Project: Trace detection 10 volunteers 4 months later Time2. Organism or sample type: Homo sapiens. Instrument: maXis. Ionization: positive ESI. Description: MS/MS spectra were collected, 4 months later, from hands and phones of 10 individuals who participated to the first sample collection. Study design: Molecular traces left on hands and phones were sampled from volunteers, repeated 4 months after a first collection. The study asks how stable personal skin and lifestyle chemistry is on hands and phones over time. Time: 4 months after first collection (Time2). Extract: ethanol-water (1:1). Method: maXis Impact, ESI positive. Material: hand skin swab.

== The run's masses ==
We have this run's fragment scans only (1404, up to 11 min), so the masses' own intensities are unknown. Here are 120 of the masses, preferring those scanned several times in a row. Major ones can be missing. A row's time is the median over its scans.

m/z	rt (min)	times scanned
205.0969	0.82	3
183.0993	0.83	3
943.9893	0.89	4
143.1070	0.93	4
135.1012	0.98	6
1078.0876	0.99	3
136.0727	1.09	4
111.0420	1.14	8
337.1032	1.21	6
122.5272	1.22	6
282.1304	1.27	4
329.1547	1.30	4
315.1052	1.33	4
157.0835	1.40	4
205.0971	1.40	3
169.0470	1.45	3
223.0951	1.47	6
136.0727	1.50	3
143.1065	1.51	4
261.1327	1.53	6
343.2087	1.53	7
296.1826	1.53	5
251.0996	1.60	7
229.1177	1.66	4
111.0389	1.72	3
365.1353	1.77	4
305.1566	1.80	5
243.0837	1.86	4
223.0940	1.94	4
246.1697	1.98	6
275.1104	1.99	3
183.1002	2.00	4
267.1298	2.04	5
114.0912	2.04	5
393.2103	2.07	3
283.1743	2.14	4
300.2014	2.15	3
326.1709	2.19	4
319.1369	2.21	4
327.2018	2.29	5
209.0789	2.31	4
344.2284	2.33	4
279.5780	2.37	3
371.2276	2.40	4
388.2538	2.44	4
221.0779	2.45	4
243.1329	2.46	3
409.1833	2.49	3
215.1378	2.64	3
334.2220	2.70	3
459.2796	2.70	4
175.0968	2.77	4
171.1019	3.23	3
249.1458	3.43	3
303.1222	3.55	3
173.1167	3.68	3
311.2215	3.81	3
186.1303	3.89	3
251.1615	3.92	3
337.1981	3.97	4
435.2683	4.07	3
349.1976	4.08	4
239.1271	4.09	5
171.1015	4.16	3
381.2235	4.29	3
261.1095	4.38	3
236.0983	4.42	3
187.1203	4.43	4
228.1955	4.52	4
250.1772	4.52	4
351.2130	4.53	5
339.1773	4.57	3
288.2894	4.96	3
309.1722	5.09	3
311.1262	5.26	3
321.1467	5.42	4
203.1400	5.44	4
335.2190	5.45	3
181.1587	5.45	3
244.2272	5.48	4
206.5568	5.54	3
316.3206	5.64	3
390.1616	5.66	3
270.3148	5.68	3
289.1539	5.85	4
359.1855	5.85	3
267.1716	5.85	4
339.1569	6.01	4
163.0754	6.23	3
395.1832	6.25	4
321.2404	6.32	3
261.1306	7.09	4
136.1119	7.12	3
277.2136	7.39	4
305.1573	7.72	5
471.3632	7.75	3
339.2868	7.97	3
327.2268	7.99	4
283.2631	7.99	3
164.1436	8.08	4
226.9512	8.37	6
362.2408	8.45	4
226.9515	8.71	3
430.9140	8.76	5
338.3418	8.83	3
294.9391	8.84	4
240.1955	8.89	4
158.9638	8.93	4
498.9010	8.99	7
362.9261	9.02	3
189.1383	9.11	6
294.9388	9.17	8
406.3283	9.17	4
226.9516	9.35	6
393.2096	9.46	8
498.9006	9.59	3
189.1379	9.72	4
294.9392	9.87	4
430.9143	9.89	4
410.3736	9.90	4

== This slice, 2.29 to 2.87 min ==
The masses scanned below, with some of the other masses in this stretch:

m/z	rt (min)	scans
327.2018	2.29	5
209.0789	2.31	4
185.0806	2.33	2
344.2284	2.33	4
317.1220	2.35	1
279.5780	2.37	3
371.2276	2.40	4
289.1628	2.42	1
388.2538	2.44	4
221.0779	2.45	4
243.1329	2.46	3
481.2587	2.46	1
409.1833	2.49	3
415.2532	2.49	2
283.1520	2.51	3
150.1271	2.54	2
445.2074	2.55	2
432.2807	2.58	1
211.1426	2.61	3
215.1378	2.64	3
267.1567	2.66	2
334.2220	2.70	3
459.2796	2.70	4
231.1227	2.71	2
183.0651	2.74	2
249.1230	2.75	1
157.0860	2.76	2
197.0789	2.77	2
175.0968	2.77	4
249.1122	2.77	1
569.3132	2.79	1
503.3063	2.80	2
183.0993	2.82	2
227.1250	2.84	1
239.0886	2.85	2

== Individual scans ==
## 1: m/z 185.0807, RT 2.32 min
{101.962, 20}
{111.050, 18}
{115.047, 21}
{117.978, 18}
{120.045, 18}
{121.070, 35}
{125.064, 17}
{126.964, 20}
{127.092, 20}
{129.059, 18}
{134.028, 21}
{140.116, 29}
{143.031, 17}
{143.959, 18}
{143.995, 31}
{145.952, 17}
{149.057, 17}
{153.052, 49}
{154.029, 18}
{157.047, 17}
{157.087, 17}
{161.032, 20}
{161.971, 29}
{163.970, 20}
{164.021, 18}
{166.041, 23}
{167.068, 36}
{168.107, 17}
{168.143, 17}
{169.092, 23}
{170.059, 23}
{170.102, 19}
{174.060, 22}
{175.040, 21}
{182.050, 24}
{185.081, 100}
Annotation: Ion formula C9H13O4+; adduct and structure open. A better scan would help confirm this. Some main peaks are unassigned, so the spectrum may be mixed.

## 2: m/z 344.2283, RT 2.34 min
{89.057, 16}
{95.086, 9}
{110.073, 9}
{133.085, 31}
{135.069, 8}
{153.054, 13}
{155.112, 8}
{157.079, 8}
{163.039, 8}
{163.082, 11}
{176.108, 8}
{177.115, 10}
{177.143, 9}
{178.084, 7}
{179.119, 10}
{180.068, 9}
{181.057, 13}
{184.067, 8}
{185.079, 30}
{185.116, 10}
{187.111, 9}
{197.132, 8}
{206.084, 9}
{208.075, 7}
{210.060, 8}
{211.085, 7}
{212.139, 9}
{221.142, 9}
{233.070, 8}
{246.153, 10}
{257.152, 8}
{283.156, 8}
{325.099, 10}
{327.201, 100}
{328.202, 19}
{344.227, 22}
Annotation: [M+NH4]+ of C14H30O8, probably heptaethylene glycol, OCCOCCOCCOCCOCCOCCOCCO. A better scan would help confirm this.
Possible structures for C14H30O8 [M+NH4]+ (probability): heptaethylene glycol, OCCOCCOCCOCCOCCOCCOCCO: 0.76; none of these: 0.24
Annotated peaks: 95.086 = C7H11+; 133.085 = C6H13O3+; 153.054 = C8H9O3+; 176.108 = C11H14NO+; 185.079 = C9H13O4+; 185.116 = C10H17O3+; 187.111 = C13H15O+; 327.201 = C14H31O8+ (loss of NH3); 344.227 = precursor

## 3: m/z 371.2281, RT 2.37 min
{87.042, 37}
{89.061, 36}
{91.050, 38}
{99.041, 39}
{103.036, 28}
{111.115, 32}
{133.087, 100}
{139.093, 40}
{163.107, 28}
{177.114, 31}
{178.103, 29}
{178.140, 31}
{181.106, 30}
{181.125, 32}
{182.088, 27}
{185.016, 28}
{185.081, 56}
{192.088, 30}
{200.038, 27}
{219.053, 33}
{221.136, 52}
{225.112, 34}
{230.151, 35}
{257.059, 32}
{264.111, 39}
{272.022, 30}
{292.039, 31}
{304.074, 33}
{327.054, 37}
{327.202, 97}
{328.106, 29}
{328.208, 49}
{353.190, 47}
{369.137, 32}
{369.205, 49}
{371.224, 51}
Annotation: Tentative composition C16H35O9+. A better scan would help confirm this. Some main peaks are unassigned, so the spectrum may be mixed.

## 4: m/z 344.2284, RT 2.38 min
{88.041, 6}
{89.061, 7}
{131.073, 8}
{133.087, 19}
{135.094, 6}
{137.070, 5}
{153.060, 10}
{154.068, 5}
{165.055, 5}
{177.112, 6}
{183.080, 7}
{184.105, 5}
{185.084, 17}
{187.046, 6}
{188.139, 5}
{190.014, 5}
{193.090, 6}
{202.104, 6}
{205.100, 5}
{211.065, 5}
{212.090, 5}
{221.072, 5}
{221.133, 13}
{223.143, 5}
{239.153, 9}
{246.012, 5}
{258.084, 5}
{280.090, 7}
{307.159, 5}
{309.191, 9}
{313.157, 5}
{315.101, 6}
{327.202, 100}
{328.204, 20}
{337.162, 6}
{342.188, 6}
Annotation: [M+NH4]+ of C14H30O8, probably heptaethylene glycol, OCCOCCOCCOCCOCCOCCOCCO. A better scan would help confirm this.
Possible structures for C14H30O8 [M+NH4]+ (probability): heptaethylene glycol, OCCOCCOCCOCCOCCOCCOCCO: 0.77; none of these: 0.23
Annotated peaks: 89.061 = C4H9O2+; 133.087 = C6H13O3+; 165.055 = C9H9O3+; 177.112 = C8H17O4+; 187.046 = C4H11O8+; 309.191 = C14H29O7+ (loss of H2O + NH3); 327.202 = C14H31O8+ (loss of NH3)

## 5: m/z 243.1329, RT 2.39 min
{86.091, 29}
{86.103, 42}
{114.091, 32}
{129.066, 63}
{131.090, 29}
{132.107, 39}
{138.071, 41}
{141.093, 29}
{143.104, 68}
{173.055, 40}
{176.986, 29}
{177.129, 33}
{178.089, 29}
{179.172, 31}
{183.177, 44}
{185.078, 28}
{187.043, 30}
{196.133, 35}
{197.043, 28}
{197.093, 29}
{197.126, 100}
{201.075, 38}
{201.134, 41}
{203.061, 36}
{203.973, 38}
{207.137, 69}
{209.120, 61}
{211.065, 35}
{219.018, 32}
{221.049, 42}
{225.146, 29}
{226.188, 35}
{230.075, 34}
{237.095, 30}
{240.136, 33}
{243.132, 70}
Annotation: Tentative composition C11H19N2O4+. A better scan would help confirm this. Some main peaks are unassigned, so the spectrum may be mixed.

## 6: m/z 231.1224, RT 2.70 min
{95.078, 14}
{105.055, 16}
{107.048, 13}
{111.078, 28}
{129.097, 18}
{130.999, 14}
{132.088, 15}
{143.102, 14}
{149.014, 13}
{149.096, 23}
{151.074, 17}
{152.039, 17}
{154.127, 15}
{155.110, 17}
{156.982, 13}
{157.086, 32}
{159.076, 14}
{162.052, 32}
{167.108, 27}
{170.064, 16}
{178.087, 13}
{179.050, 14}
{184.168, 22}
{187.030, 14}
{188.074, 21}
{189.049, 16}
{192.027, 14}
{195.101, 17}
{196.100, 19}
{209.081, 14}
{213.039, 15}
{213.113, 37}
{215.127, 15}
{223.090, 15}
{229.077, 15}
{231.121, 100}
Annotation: Tentative composition C11H19O5+. Some main peaks are unassigned, so the spectrum may be mixed.

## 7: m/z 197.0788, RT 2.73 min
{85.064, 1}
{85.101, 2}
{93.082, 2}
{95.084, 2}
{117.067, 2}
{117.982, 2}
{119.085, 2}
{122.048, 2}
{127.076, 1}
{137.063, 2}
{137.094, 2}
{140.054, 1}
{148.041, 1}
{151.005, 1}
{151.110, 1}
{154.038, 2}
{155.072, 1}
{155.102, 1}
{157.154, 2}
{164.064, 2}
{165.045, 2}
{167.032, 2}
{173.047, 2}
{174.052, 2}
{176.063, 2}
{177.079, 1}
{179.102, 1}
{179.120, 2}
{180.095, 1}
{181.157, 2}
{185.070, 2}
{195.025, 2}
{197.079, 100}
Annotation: Tentative composition C10H13O4+. A better scan would help confirm this.

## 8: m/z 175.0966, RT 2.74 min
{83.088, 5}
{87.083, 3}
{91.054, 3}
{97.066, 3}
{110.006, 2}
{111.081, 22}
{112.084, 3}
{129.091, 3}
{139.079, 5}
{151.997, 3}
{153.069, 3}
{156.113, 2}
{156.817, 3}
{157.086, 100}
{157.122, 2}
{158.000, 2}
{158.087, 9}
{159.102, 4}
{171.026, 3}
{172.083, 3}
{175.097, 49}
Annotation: [M+H]+ of C8H14O4, probably Suberic acid, O=C(O)CCCCCCC(=O)O. Likely class: Fatty Acyls. A better scan would help confirm this.
Possible structures for C8H14O4 [M+H]+ (probability): Suberic acid, O=C(O)CCCCCCC(=O)O: 0.71; none of these: 0.29
Annotated peaks: 111.081 = C7H11O+ (loss of CH2O2 + H2O); 157.086 = C8H13O3+ (loss of H2O); 175.097 = precursor

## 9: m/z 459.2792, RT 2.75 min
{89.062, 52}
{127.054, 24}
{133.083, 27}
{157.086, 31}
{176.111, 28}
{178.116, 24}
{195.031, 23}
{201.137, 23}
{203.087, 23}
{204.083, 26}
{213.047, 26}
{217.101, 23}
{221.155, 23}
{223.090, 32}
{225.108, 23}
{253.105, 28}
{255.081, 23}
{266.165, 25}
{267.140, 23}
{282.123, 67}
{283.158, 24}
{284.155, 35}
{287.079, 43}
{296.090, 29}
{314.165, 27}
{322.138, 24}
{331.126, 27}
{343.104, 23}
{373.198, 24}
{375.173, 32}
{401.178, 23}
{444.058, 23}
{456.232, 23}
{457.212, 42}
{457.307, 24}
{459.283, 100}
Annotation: Ion formula C20H43O11+; adduct and structure open. A better scan would help confirm this. Some main peaks are unassigned, so the spectrum may be mixed.

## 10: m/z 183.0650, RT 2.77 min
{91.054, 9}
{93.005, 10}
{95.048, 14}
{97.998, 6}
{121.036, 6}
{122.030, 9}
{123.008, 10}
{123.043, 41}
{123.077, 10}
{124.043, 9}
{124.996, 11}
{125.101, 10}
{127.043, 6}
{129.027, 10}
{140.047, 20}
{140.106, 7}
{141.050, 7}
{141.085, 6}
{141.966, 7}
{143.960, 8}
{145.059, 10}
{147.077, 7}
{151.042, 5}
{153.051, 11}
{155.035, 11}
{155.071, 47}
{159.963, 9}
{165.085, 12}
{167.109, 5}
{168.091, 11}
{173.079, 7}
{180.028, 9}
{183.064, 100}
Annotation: C9H11O4+; most likely C9H10O4 as [M+H]+. No structure assigned.

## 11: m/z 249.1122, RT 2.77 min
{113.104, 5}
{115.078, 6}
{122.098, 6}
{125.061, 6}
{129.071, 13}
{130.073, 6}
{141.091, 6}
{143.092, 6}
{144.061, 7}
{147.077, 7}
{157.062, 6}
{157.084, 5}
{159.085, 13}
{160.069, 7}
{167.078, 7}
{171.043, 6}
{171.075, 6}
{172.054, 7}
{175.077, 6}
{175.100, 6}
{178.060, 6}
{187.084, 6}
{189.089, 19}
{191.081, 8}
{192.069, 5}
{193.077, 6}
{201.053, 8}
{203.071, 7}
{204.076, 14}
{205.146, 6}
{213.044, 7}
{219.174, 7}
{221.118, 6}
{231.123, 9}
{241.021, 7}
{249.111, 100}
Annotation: Tentative composition C14H17O4+.

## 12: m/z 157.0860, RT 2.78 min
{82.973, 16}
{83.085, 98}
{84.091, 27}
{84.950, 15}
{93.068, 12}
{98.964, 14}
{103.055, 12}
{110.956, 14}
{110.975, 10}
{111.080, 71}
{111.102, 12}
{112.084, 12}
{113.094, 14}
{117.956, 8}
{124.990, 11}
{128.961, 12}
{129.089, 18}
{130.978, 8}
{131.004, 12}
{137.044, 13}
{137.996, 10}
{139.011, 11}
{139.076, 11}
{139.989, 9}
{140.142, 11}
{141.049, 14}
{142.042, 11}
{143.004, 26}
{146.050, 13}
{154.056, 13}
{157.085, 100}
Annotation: Elutes with scan 8, and together they fit one molecule, C8H14O4, as [M+H]+ there and [M+H-H2O]+ here. That would make the ion C8H13O3+.

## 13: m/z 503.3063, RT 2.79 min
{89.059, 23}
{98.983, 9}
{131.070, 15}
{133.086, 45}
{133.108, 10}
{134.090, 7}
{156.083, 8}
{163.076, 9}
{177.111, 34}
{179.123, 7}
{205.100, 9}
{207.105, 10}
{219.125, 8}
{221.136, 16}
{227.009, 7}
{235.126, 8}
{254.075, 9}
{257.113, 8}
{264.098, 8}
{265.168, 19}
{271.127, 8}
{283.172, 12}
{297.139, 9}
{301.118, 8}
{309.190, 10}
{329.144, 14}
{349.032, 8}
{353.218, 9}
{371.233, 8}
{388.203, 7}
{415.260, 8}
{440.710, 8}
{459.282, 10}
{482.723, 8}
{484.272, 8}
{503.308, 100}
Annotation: [M+H]+ of C22H46O12, probably undecaethylene glycol, OCCOCCOCCOCCOCCOCCOCCOCCOCCOCCOCCO. Likely class: Organooxygen compounds.
Possible structures for C22H46O12 [M+H]+ (probability): undecaethylene glycol, OCCOCCOCCOCCOCCOCCOCCOCCOCCOCCOCCO: 0.85; none of these: 0.15
Annotated peaks: 89.059 = C4H9O2+; 131.070 = C6H11O3+; 133.086 = C6H13O3+; 163.076 = C10H11O2+; 177.111 = C8H17O4+; 205.100 = C16H13+; 219.125 = C10H19O5+; 221.136 = C10H21O5+; 283.172 = C12H27O7+; 309.190 = C14H29O7+; 329.144 = C12H25O10+; 353.218 = C16H33O8+; 459.282 = C20H43O11+ (loss of C2H4O); 503.308 = precursor

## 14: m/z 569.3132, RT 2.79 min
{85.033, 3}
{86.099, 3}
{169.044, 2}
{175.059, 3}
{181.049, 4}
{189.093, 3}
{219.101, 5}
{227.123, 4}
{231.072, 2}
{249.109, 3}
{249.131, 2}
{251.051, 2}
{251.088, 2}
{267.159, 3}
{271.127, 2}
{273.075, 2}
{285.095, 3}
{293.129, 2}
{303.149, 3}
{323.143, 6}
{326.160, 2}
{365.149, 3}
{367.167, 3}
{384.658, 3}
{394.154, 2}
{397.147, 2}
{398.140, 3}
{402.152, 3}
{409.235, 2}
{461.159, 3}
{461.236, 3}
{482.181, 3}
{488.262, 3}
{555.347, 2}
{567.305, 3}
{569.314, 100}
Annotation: Tentative composition C24H50NaO13+. This ion alone may not settle the call.

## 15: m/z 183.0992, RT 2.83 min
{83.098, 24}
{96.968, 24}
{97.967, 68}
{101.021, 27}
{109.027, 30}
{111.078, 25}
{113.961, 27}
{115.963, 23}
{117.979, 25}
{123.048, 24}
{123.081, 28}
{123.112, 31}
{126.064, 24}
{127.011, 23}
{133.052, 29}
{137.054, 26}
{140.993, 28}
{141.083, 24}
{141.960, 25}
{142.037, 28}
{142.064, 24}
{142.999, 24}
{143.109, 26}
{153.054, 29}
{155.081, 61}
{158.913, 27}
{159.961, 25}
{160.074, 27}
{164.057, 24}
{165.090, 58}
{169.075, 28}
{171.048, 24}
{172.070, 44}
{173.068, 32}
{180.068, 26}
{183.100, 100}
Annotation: Tentative composition C10H15O3+. A better scan would help confirm this. Some main peaks are unassigned, so the spectrum may be mixed.

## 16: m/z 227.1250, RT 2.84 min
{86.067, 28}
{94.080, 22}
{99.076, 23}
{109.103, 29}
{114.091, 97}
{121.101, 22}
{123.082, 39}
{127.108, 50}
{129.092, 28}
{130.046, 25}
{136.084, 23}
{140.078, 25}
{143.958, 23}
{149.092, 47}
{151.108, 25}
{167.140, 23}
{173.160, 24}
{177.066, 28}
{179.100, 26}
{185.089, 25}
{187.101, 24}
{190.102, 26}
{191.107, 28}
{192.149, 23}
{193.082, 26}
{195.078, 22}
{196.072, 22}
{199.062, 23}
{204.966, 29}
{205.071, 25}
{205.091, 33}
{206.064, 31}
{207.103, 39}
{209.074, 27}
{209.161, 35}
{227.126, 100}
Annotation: Ion formula C10H20NaO4+; adduct and structure open. This ion alone may not settle the call. Some main peaks are unassigned, so the spectrum may be mixed.

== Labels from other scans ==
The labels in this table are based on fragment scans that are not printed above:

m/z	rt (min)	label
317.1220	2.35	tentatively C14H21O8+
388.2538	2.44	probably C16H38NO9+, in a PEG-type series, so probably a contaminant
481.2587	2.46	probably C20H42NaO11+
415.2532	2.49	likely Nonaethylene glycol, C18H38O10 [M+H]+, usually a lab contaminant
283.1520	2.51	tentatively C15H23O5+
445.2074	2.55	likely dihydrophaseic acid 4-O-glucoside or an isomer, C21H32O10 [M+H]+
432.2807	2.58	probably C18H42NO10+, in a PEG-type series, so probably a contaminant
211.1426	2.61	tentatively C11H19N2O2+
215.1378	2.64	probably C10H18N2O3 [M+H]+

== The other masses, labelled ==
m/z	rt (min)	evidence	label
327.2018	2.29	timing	probably [M+H]+ of the molecule that gives 344.2284 (likely heptaethylene glycol), usually a lab contaminant
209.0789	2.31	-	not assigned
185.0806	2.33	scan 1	probably C9H13O4+ (the spectrum may be mixed)
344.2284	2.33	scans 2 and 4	likely heptaethylene glycol, C14H30O8 [M+NH4]+, usually a lab contaminant
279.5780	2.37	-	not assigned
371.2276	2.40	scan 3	tentatively C16H35O9+ (the spectrum may be mixed), in a PEG-type series, so probably a contaminant
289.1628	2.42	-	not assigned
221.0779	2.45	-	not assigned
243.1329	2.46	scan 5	tentatively C11H19N2O4+ (the spectrum may be mixed)
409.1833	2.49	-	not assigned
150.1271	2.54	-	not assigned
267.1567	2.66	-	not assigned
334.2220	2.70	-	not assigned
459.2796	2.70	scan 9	probably C20H43O11+ (the spectrum may be mixed), in a PEG-type series, so probably a contaminant
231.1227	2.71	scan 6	tentatively C11H19O5+ (the spectrum may be mixed)
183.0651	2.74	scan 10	probably C9H10O4 [M+H]+
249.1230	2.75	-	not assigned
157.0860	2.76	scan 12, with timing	probably [M+H-H2O]+ of the molecule that gives 175.0968 (likely Suberic acid)
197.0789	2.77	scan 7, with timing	tentatively C10H13O4+, though it may just be [M+Na]+ of the molecule that gives 175.0968 (likely Suberic acid)
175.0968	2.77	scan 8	likely Suberic acid, C8H14O4 [M+H]+
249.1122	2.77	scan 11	tentatively C14H17O4+
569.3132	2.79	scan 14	tentatively C24H50NaO13+
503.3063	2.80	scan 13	likely undecaethylene glycol, C22H46O12 [M+H]+, usually a lab contaminant
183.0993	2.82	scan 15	tentatively C10H15O3+ (the spectrum may be mixed)
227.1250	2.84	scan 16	probably C10H20NaO4+ (the spectrum may be mixed)
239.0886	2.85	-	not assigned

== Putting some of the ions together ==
- At 2.33 min, 2 masses probably come from one molecule, likely heptaethylene glycol (C14H30O8), usually a lab contaminant: 344.2284 [M+NH4]+ and 327.2018 [M+H]+.
- At 2.77 min, 2 masses probably come from one molecule, likely Suberic acid (C8H14O4): 175.0968 [M+H]+ and 157.0860 [M+H-H2O]+.